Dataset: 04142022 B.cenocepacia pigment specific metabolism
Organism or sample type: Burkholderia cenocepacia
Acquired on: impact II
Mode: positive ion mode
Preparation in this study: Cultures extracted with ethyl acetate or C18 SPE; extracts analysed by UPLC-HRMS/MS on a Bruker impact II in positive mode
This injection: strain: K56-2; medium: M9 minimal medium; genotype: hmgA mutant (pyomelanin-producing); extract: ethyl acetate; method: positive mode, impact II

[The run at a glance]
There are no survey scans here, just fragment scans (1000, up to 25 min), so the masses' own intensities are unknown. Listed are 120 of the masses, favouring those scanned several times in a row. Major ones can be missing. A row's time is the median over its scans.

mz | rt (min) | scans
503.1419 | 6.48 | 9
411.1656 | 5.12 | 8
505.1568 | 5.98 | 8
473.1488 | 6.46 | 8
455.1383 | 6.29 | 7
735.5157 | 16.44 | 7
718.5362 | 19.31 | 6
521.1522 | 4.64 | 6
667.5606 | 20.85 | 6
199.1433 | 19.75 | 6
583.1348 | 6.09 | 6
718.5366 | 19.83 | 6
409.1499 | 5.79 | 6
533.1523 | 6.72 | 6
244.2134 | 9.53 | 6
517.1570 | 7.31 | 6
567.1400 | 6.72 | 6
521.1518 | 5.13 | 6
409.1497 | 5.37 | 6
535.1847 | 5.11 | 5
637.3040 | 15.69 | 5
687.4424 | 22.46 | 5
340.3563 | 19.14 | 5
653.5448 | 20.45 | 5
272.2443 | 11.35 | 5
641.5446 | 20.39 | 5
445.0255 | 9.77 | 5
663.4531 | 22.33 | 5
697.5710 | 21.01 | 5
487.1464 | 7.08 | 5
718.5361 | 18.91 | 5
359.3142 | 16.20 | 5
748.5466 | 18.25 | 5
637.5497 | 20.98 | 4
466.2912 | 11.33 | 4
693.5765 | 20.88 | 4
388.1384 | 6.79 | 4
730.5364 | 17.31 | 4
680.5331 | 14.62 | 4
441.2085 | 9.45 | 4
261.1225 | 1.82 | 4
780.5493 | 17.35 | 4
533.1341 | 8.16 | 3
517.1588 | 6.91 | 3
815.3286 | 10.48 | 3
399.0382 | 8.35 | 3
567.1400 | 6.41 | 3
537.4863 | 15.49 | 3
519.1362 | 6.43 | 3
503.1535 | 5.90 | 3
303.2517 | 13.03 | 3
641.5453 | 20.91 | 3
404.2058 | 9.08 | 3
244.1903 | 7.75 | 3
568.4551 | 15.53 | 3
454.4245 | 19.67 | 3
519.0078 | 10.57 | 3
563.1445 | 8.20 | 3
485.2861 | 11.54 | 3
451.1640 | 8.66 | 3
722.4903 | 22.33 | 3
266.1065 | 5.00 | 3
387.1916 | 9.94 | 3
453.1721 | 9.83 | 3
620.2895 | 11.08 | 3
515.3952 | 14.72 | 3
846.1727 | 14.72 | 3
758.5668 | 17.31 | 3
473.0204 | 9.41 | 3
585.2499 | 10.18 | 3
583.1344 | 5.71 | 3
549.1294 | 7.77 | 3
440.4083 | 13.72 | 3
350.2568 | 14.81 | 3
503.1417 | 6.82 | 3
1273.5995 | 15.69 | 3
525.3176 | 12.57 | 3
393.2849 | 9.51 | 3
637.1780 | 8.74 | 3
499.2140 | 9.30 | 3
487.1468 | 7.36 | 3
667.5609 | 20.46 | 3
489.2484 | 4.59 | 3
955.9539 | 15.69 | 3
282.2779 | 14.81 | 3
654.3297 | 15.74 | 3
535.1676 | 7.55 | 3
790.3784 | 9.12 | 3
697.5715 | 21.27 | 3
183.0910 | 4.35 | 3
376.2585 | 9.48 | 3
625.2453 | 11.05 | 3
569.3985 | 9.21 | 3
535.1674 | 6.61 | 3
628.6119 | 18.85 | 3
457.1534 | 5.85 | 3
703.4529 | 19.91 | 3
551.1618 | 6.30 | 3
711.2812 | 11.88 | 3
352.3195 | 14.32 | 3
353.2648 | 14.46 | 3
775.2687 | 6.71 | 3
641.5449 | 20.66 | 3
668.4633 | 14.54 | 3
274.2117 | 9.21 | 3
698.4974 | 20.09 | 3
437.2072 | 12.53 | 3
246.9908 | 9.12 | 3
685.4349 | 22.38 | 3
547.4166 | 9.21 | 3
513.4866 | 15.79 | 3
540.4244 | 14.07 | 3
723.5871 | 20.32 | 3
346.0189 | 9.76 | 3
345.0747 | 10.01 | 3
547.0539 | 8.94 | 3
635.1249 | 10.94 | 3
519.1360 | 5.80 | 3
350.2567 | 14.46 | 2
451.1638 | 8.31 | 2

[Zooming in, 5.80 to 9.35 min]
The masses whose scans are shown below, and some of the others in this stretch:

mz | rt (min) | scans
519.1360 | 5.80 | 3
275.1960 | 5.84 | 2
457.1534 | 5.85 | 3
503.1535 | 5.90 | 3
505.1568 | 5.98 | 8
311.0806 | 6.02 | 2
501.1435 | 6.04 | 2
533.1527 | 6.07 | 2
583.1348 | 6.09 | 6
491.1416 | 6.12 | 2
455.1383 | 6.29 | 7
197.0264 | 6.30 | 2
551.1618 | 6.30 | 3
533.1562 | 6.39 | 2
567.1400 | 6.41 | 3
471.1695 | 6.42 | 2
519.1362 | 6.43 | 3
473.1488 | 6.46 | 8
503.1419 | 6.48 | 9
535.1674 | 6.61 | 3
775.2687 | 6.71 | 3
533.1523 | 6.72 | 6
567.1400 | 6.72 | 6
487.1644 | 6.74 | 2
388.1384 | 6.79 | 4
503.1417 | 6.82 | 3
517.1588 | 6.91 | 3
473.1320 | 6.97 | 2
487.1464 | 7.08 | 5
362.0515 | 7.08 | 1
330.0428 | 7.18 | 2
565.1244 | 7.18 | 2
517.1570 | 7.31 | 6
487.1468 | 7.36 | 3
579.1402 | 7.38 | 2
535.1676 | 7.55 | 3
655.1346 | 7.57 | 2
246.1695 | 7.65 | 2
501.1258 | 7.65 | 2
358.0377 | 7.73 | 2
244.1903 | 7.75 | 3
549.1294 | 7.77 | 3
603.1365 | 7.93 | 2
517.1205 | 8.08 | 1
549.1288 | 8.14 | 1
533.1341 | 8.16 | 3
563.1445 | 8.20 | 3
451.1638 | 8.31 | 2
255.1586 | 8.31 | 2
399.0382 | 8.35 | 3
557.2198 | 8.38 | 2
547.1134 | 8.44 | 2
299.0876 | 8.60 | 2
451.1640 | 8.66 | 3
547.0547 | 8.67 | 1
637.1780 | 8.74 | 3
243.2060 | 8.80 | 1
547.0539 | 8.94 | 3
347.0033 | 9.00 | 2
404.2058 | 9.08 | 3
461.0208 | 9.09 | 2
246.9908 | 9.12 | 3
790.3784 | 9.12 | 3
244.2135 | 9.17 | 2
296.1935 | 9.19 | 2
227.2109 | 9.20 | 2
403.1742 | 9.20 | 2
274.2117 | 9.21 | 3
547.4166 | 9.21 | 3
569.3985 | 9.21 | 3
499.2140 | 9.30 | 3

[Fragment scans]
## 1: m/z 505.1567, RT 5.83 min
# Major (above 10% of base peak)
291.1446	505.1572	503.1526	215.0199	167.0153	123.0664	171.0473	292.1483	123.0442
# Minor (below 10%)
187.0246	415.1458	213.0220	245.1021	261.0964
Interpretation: Ion formula probably C23H29N4O5S2+.
Peaks: 123.0442 = C7H7O2+; 123.0664 = C5H7N4+; 167.0153 = C8H7O2S+; 171.0473 = C8H11O2S+

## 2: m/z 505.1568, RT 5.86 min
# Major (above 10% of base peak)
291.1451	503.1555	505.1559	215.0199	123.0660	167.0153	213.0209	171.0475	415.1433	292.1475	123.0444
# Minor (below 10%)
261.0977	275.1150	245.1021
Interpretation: Ion formula probably C23H29N4O5S2+.
Peaks: 123.0444 = C7H7O2+; 123.0660 = C5H7N4+; 167.0153 = C8H7O2S+; 171.0475 = C8H11O2S+; 213.0209 = C9H9O4S+; 291.1451 = C14H19N4O3+; 505.1559 = C23H29N4O5S2+ precursor

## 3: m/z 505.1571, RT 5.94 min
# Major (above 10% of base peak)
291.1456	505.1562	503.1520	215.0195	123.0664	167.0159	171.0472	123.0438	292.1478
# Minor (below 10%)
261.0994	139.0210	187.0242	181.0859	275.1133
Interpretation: Ion formula probably C23H29N4O5S2+.
Peaks: 123.0438 = C7H7O2+; 123.0664 = C5H7N4+; 139.0210 = C7H7OS+; 167.0159 = C8H7O2S+; 171.0472 = C8H11O2S+; 181.0859 = C10H13O3+; 291.1456 = C16H21NO4+•

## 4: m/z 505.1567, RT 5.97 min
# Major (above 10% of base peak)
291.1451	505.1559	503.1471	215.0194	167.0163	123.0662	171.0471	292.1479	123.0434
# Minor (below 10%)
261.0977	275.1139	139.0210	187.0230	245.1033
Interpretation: Ion formula probably C23H29N4O5S2+.
Peaks: 123.0434 = C7H7O2+; 123.0662 = C5H7N4+; 139.0210 = C7H7OS+; 167.0163 = C8H7O2S+; 171.0471 = C8H11O2S+; 245.1033 = C12H13N4O2+; 291.1451 = C14H19N4O3+; 505.1559 = C23H29N4O5S2+ precursor

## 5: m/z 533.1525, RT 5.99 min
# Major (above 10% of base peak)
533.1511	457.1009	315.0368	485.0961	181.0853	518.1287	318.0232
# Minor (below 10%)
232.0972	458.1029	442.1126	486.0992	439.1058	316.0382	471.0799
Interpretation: Best formula C22H22F2N8O4S as [M+H]+; not identified further.
Peaks: 439.1058 = C19H13F2N8O3+; 442.1126 = C21H18F2N5O2S+ (CH5N3O2 lost); 457.1009 = C21H17F2N5O3S+•; 471.0799 = C21H15F2N5O4S+•; 518.1287 = C21H20F2N8O4S+•; 533.1511 = C22H23F2N8O4S+ precursor

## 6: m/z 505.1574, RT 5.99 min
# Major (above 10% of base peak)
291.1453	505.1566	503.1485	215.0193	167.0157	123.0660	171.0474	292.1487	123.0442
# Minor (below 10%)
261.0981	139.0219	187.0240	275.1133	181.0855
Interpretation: Ion formula probably C23H29N4O5S2+.
Peaks: 123.0442 = C7H7O2+; 123.0660 = C5H7N4+; 167.0157 = C8H7O2S+; 171.0474 = C8H11O2S+; 181.0855 = C10H13O3+; 261.0981 = C12H13N4O3+; 505.1566 = C23H29N4O5S2+ precursor

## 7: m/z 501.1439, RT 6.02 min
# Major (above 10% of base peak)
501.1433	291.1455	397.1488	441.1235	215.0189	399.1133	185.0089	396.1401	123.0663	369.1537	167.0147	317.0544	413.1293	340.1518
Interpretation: Precursor loses C2H4O2 to 441.1235. Small ions: 123.0663 C5H7N4+.

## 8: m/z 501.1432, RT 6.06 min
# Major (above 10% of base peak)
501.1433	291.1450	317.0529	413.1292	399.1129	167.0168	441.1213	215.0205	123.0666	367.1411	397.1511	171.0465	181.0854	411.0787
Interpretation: Precursor loses C2H4O2 to 441.1213.

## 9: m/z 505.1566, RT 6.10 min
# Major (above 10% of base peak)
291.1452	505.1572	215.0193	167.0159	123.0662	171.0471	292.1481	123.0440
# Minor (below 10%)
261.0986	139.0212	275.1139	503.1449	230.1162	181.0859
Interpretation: Ion formula probably C23H29N4O5S2+.
Peaks: 123.0440 = C7H7O2+; 123.0662 = C5H7N4+; 139.0212 = C7H7OS+; 167.0159 = C8H7O2S+; 171.0471 = C8H11O2S+; 181.0859 = C10H13O3+; 230.1162 = C14H16NO2+; 505.1572 = C23H29N4O5S2+ precursor

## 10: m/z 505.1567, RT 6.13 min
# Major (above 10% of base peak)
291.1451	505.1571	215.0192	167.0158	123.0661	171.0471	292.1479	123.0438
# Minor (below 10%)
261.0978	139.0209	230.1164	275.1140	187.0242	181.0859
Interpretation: Ion formula probably C23H29N4O5S2+.
Peaks: 123.0438 = C7H7O2+; 123.0661 = C5H7N4+; 139.0209 = C7H7OS+; 167.0158 = C8H7O2S+; 171.0471 = C8H11O2S+; 181.0859 = C10H13O3+; 230.1164 = C14H16NO2+; 505.1571 = C23H29N4O5S2+ precursor

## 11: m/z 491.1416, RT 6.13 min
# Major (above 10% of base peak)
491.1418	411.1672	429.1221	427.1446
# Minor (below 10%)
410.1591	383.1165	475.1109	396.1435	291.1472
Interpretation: Tentative formulas, best first: C17H31O14S+ 0.29.

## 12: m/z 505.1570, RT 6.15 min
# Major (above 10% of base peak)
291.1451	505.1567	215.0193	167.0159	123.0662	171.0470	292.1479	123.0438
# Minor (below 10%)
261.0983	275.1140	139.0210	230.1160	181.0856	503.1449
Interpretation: Ion formula probably C23H29N4O5S2+.
Peaks: 123.0438 = C7H7O2+; 123.0662 = C5H7N4+; 139.0210 = C7H7OS+; 167.0159 = C8H7O2S+; 171.0470 = C8H11O2S+; 181.0856 = C10H13O3+; 230.1160 = C14H16NO2+; 291.1451 = C14H19N4O3+; 505.1567 = C23H29N4O5S2+ precursor

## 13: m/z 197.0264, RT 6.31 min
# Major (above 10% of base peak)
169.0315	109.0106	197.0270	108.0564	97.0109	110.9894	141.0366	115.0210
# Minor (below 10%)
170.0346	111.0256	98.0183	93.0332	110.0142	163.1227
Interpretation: Formula only (level 4): ion C9H9O3S+; adduct uncertain.
Peaks: 93.0332 = C6H5O+; 97.0109 = C5H5S+; 108.0564 = C7H8O+•; 109.0106 = C6H5S+ (C3H4O3 lost); 110.9894 = C5H3OS+ (C4H6O2 lost); 111.0256 = C6H7S+ (C3H2O3 lost); 115.0210 = C5H7OS+ (C4H2O2 lost); 141.0366 = C7H9OS+ (C2O2 lost); 169.0315 = C8H9O2S+ (CO lost); 197.0270 = C9H9O3S+ precursor

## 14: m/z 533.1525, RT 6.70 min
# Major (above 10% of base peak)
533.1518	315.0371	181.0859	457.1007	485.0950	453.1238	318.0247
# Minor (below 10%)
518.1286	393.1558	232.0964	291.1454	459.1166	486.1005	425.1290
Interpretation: Tentative formulas, best first: C20H29N4O11S+ 0.15.

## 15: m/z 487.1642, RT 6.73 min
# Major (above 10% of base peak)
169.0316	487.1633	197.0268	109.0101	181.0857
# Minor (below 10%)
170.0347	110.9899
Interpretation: C21H24FN8O3S+ fits the precursor's mass; [M+H]+ of C21H23FN8O3S. Structure not assigned.
Peaks: 109.0101 = C6H5S+; 197.0268 = C9H9O3S+; 487.1633 = C21H24FN8O3S+ precursor

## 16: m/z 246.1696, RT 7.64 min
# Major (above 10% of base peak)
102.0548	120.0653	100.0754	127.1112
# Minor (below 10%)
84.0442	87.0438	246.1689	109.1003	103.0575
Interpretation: Composition C12H24NO4+; not identified further.
Peaks: 84.0442 = C4H6NO+; 87.0438 = C4H7O2+; 100.0754 = C5H10NO+; 102.0548 = C4H8NO2+; 109.1003 = C8H13+; 120.0653 = C4H10NO3+; 127.1112 = C8H15O+; 246.1689 = C12H24NO4+ precursor

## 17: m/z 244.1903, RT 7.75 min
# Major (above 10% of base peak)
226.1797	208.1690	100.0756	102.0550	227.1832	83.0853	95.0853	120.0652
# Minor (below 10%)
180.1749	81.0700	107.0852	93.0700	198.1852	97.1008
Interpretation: Ion C13H26NO3+, likely [M+H]+ of C13H25NO3; structure open. Class: Fatty Acyls.
Peaks: 81.0700 = C6H9+; 83.0853 = C6H11+; 93.0700 = C7H9+; 95.0853 = C7H11+; 97.1008 = C7H13+; 100.0756 = C5H10NO+; 102.0550 = C4H8NO2+; 107.0852 = C8H11+; 120.0652 = C4H10NO3+; 180.1749 = C12H22N+ (CH2O2 + H2O lost); 198.1852 = C12H24NO+ (CH2O2 lost); 208.1690 = C13H22NO+ (2 H2O lost); 226.1797 = C13H24NO2+ (H2O lost)
Candidates for C13H25NO3 [M+H]+, with the chance of each: 13-amino-13-oxotridecanoic acid, NC(=O)CCCCCCCCCCCC(=O)O (in silico) 21%; not listed 79%

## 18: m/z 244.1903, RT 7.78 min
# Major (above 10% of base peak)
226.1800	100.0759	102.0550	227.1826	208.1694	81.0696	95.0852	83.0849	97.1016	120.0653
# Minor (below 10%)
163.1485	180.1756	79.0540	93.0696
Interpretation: Ion C13H26NO3+, likely [M+H]+ of C13H25NO3; structure open.
Peaks: 79.0540 = C6H7+; 81.0696 = C6H9+; 83.0849 = C6H11+; 93.0696 = C7H9+; 95.0852 = C7H11+; 97.1016 = C7H13+; 100.0759 = C5H10NO+; 102.0550 = C4H8NO2+; 120.0653 = C4H10NO3+; 163.1485 = C12H19+; 208.1694 = C13H22NO+ (2 H2O lost); 226.1800 = C13H24NO2+ (H2O lost)
Candidates for C13H25NO3 [M+H]+, with the chance of each: 13-amino-13-oxotridecanoic acid, NC(=O)CCCCCCCCCCCC(=O)O (in silico) 21%; not listed 79%

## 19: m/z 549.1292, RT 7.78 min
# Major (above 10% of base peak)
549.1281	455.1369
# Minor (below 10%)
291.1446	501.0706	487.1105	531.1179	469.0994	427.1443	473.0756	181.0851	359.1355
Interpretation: C18H20F3N8O9+ fits the precursor's mass; [M+H]+ of C18H19F3N8O9. Structure not assigned.
Peaks: 181.0851 = C10H13O3+; 427.1443 = C16H18F3N8O3+; 469.0994 = C16H15F2N8O7+ (C2H5FO2 lost); 473.0756 = C15H12F3N8O7+ (C3H8O2 lost); 487.1105 = C16H17F2N8O8+ (C2H3FO lost); 501.0706 = C16H12F3N8O8+; 531.1179 = C18H18F3N8O8+ (H2O lost); 549.1281 = C18H20F3N8O9+ precursor

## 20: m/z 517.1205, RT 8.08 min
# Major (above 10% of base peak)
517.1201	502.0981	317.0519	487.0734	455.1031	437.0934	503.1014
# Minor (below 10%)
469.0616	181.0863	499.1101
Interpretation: Precursor loses H2O to 499.1101. Tentative formulas, best first: C22H26KN2O10+ 0.11.

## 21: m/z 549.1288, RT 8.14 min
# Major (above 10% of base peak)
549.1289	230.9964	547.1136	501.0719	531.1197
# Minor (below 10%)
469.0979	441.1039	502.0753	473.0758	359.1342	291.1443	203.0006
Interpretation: Level 4: C18H19F3N8O9 | [M+H]+.
Peaks: 469.0979 = C16H16FN7O9+•; 473.0758 = C15H12F3N8O7+ (C3H8O2 lost); 501.0719 = C16H12F3N8O8+; 531.1197 = C18H18F3N8O8+ (H2O lost); 549.1289 = C18H20F3N8O9+ precursor

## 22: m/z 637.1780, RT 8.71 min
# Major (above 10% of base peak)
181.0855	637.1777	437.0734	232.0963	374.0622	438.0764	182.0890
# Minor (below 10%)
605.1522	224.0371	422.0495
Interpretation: Tentative formulas, best first: C33H30N2NaO10+ 0.11.

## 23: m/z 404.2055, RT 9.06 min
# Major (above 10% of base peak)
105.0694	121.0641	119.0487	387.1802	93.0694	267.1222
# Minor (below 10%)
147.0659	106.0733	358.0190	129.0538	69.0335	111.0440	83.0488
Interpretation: Ion C22H30NO6+, likely [M+NH4]+ of C22H26O6; structure open.
Peaks: 69.0335 = C4H5O+; 83.0488 = C5H7O+; 93.0694 = C7H9+; 105.0694 = C8H9+; 111.0440 = C6H7O2+; 119.0487 = C8H7O+; 121.0641 = C8H9O+; 129.0538 = C6H9O3+; 267.1222 = C14H19O5+; 387.1802 = C22H27O6+ (NH3 lost)
Candidates for C22H26O6 [M+NH4]+, with the chance of each: Cc1ccc(C2OC3COC(c4ccc(C)cc4)OC3C(C(O)CO)O2)cc1 47%; Cc1cccc(C2OC3COC(c4cccc(C)c4)OC3C(C(O)CO)O2)c1 6%; Cc1ccccc1C1OC2COC(c3ccccc3C)OC2C(C(O)CO)O1 5%; Cc1ccc(C2OCC(C3OC(c4ccc(C)cc4)OC3C(O)CO)O2)cc1 4%; not listed 38%

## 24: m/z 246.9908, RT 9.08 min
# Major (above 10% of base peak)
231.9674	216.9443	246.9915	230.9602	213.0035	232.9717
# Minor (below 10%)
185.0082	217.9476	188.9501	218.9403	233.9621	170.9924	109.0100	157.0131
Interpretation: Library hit: CSC1=CC(=O)C(SC)=C(SC)C1=O; C9H10O2S3; [M+H]+.
Peaks: 185.0082 = C8H9OS2+ (CH2OS lost); 213.0035 = C9H9O2S2+ (H2S lost); 216.9443 = C7H5O2S3+ (C2H6 lost); 230.9602 = C8H7O2S3+ (CH4 lost); 231.9674 = C8H8O2S3+•; 246.9915 = C9H11O2S3+ precursor

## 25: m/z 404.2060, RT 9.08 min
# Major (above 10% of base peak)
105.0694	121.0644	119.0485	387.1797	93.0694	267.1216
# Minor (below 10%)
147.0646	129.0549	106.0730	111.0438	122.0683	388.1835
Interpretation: Composition C22H30NO6+; not identified further.
Peaks: 93.0694 = C7H9+; 105.0694 = C8H9+; 111.0438 = C6H7O2+; 119.0485 = C8H7O+; 121.0644 = C8H9O+; 129.0549 = C6H9O3+; 147.0646 = C6H11O4+; 267.1216 = C14H19O5+; 387.1797 = C22H27O6+ (NH3 lost)

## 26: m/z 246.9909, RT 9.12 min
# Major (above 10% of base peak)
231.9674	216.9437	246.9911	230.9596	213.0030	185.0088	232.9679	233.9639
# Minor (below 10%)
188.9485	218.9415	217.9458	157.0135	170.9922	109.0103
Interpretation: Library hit: CSC1=CC(=O)C(SC)=C(SC)C1=O; C9H10O2S3; [M+H]+. Regioisomers cannot be ruled out by MS2.
Peaks: 185.0088 = C8H9OS2+ (CH2OS lost); 188.9485 = C6H5OS3+ (C3H6O lost); 213.0030 = C9H9O2S2+ (H2S lost); 216.9437 = C7H5O2S3+ (C2H6 lost); 230.9596 = C8H7O2S3+ (CH4 lost); 231.9674 = C8H8O2S3+•; 246.9911 = C9H11O2S3+ precursor

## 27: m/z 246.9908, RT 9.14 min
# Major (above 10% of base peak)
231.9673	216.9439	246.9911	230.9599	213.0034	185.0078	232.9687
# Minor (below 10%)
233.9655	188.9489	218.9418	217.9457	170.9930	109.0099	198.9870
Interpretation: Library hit: S(C)C1=C(SC)C(=O)C(SC)=CC1=O; C9H10O2S3; [M+H]+.
Peaks: 185.0078 = C8H9OS2+ (CH2OS lost); 188.9489 = C6H5OS3+ (C3H6O lost); 213.0034 = C9H9O2S2+ (H2S lost); 216.9439 = C7H5O2S3+ (C2H6 lost); 230.9599 = C8H7O2S3+ (CH4 lost); 231.9673 = C8H8O2S3+•; 246.9911 = C9H11O2S3+ precursor

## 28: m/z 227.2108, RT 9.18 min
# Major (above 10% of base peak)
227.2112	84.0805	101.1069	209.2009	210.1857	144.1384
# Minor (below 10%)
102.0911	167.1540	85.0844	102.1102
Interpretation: Composition C13H27N2O+; not identified further.
Peaks: 84.0805 = C5H10N+; 101.1069 = C5H13N2+; 102.0911 = C5H12NO+; 144.1384 = C8H18NO+ (C5H9N lost); 167.1540 = C10H19N2+ (C3H8O lost); 209.2009 = C13H25N2+ (H2O lost); 227.2112 = C13H27N2O+ precursor

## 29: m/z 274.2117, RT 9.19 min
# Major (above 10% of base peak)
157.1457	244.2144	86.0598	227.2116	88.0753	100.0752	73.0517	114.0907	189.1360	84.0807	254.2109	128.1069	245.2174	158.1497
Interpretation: [M+H]+, C13H27N3O3, CCCCCCCC(=O)NCC(C(C)C)[N+]([O-])=NO, Fragin [level 2].
Peaks: 84.0807 = C5H10N+; 86.0598 = C4H8NO+; 88.0753 = C4H10NO+; 100.0752 = C5H10NO+; 114.0907 = C6H12NO+; 128.1069 = C7H14NO+

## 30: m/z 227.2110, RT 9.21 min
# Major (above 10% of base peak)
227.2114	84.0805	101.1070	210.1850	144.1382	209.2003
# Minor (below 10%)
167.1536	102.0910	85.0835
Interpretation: Composition C13H27N2O+; not identified further.
Peaks: 84.0805 = C5H10N+; 101.1070 = C5H13N2+; 102.0910 = C5H12NO+; 144.1382 = C8H18NO+ (C5H9N lost); 167.1536 = C10H19N2+ (C3H8O lost); 209.2003 = C13H25N2+ (H2O lost); 210.1850 = C13H24NO+ (NH3 lost); 227.2114 = C13H27N2O+ precursor

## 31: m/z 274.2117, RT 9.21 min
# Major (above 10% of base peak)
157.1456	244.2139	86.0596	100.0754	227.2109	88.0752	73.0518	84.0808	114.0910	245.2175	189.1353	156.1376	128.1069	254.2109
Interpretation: C13H27N3O3, seen as [M+H]+. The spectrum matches Fragin, CCCCCCCC(=O)NCC(C(C)C)[N+]([O-])=NO (MSI level 2).
Peaks: 84.0808 = C5H10N+; 86.0596 = C4H8NO+; 88.0752 = C4H10NO+; 100.0754 = C5H10NO+; 114.0910 = C6H12NO+; 128.1069 = C7H14NO+; 156.1376 = C9H18NO+ (*CNC(=O)CCCCCCC)

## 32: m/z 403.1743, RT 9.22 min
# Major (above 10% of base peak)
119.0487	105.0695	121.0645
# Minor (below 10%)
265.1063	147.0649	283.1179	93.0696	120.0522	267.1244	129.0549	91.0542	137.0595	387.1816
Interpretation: Ion C22H27O7+, likely [M+H]+ of C22H26O7; structure open.
Peaks: 91.0542 = C7H7+; 93.0696 = C7H9+; 105.0695 = C8H9+; 119.0487 = C8H7O+; 121.0645 = C8H9O+; 129.0549 = C6H9O3+; 137.0595 = C8H9O2+; 147.0649 = C6H11O4+; 265.1063 = C14H17O5+
Candidates for C22H26O7 [M+H]+, with the chance of each: Cc1ccc(C2OC3COC(c4ccc(CO)cc4)OC3C(C(O)CO)O2)cc1 (in silico) 6%; Cc1ccc(C2OCC3OC(c4ccc(CO)cc4)OC(C(O)CO)C3O2)cc1 (in silico) 4%; Cc1ccc(C(=O)OCC(O)C(O)C(O)C2COC(c3ccc(C)cc3)O2)cc1 (in silico) 4%; not listed 86%

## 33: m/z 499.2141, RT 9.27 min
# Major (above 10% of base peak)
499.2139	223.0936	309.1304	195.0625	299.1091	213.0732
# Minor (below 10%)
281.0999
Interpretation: Ion C22H36NaO11+, likely [M+Na]+ of C22H36O11; structure open.
Peaks: 195.0625 = C8H12NaO4+; 213.0732 = C8H14NaO5+; 223.0936 = C10H16NaO4+; 281.0999 = C14H17O6+; 299.1091 = C12H20NaO7+; 309.1304 = C14H22NaO6+; 499.2139 = C22H36NaO11+ precursor
Candidates for C22H36O11 [M+Na]+, with the chance of each: CCOC(=O)CC(C)OC(=O)CC(C)OC(=O)CC(C)OC(=O)CC(C)OC(=O)CC(C)O (in silico) 20%; not listed 80%

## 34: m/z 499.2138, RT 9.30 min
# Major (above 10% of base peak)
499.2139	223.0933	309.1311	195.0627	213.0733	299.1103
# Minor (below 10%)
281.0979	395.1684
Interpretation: Ion C22H36NaO11+, likely [M+Na]+ of C22H36O11; structure open.
Peaks: 195.0627 = C8H12NaO4+; 213.0733 = C8H14NaO5+; 223.0933 = C10H16NaO4+; 281.0979 = C12H18NaO6+; 299.1103 = C12H20NaO7+; 309.1311 = C16H21O6+; 395.1684 = C20H27O8+; 499.2139 = C22H36NaO11+ precursor
Candidates for C22H36O11 [M+Na]+, with the chance of each: CCOC(=O)CC(C)OC(=O)CC(C)OC(=O)CC(C)OC(=O)CC(C)OC(=O)CC(C)O (in silico) 20%; not listed 80%

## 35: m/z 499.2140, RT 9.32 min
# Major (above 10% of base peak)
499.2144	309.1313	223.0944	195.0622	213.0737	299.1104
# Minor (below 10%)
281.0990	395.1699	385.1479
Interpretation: Ion C22H36NaO11+, likely [M+Na]+ of C22H36O11; structure open.
Peaks: 195.0622 = C8H12NaO4+; 281.0990 = C12H18NaO6+; 299.1104 = C14H19O7+; 309.1313 = C16H21O6+; 385.1479 = C18H25O9+; 395.1699 = C20H27O8+; 499.2144 = C22H36NaO11+ precursor
Candidates for C22H36O11 [M+Na]+, with the chance of each: CCOC(=O)CC(C)OC(=O)CC(C)OC(=O)CC(C)OC(=O)CC(C)OC(=O)CC(C)O (in silico) 20%; not listed 80%

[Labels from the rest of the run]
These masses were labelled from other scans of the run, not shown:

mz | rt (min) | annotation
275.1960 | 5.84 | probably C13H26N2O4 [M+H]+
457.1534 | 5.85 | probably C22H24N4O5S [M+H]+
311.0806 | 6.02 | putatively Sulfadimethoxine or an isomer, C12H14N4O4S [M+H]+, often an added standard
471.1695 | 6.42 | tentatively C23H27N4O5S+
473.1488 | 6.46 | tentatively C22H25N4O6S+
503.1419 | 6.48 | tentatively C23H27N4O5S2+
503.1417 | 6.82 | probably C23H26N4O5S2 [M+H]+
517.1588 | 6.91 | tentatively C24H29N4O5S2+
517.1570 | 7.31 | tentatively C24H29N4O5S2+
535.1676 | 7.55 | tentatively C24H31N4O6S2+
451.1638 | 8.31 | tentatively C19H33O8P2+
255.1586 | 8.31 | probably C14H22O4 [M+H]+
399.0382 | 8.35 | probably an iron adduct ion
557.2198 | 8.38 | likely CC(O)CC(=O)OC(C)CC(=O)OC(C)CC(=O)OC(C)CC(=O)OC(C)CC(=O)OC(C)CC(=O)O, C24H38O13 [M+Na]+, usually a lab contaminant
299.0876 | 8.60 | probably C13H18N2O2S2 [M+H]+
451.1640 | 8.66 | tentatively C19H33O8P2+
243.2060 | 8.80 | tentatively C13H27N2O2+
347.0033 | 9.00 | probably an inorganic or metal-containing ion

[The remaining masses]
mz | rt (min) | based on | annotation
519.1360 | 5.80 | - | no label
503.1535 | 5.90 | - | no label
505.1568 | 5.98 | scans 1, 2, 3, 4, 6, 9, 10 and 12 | tentatively C23H29N4O5S2+
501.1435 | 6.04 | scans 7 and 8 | no label
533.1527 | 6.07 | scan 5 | probably C22H22F2N8O4S [M+H]+
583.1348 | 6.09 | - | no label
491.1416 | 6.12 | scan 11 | no label
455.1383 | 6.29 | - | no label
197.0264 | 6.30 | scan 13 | C9H9O3S+
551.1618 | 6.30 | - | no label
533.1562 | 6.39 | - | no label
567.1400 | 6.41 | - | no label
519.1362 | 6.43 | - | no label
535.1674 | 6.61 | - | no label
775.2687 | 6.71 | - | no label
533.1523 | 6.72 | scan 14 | no label
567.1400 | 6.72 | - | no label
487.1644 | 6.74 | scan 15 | probably C21H23FN8O3S [M+H]+
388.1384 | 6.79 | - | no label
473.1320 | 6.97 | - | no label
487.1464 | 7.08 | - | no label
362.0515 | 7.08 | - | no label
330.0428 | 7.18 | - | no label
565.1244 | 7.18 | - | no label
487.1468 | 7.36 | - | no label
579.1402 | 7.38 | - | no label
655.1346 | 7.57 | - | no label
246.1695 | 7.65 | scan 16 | C12H24NO4+
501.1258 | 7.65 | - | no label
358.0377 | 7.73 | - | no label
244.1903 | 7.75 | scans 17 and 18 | probably C13H25NO3 [M+H]+
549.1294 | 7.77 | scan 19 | probably C18H19F3N8O9 [M+H]+
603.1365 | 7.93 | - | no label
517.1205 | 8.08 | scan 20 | no label
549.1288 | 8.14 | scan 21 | probably C18H19F3N8O9 [M+H]+
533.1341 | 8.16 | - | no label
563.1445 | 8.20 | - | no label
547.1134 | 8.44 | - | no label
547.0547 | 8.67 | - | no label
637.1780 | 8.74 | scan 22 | no label
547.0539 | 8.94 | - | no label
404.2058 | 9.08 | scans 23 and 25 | probably C22H26O6 [M+NH4]+
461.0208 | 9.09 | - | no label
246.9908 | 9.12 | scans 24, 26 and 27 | putatively CSC1=CC(=O)C(SC)=C(SC)C1=O, C9H10O2S3 [M+H]+
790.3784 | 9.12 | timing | probably [2M+NH4]+ of the molecule that gives 404.2058 (C22H26O6)
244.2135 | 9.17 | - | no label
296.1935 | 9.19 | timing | probably [M+Na]+ of the molecule that gives 274.2117 (putatively Fragin)
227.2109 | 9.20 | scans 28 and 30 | C13H27N2O+
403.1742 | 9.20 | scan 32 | probably C22H26O7 [M+H]+
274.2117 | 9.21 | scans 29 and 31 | putatively Fragin, C13H27N3O3 [M+H]+
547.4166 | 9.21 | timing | probably [2M+H]+ of the molecule that gives 274.2117 (putatively Fragin)
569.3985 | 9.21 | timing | probably [2M+Na]+ of the molecule that gives 274.2117 (putatively Fragin)
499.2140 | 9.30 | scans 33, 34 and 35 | probably C22H36O11 [M+Na]+

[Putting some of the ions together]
- At 9.08 min, 2 masses probably come from one molecule, C22H26O6: 404.2058 [M+NH4]+ and 790.3784 [2M+NH4]+.
- At 9.21 min, 4 masses probably come from one molecule, putatively Fragin (C13H27N3O3): 274.2117 [M+H]+, 296.1935 [M+Na]+, 547.4166 [2M+H]+ and 569.3985 [2M+Na]+.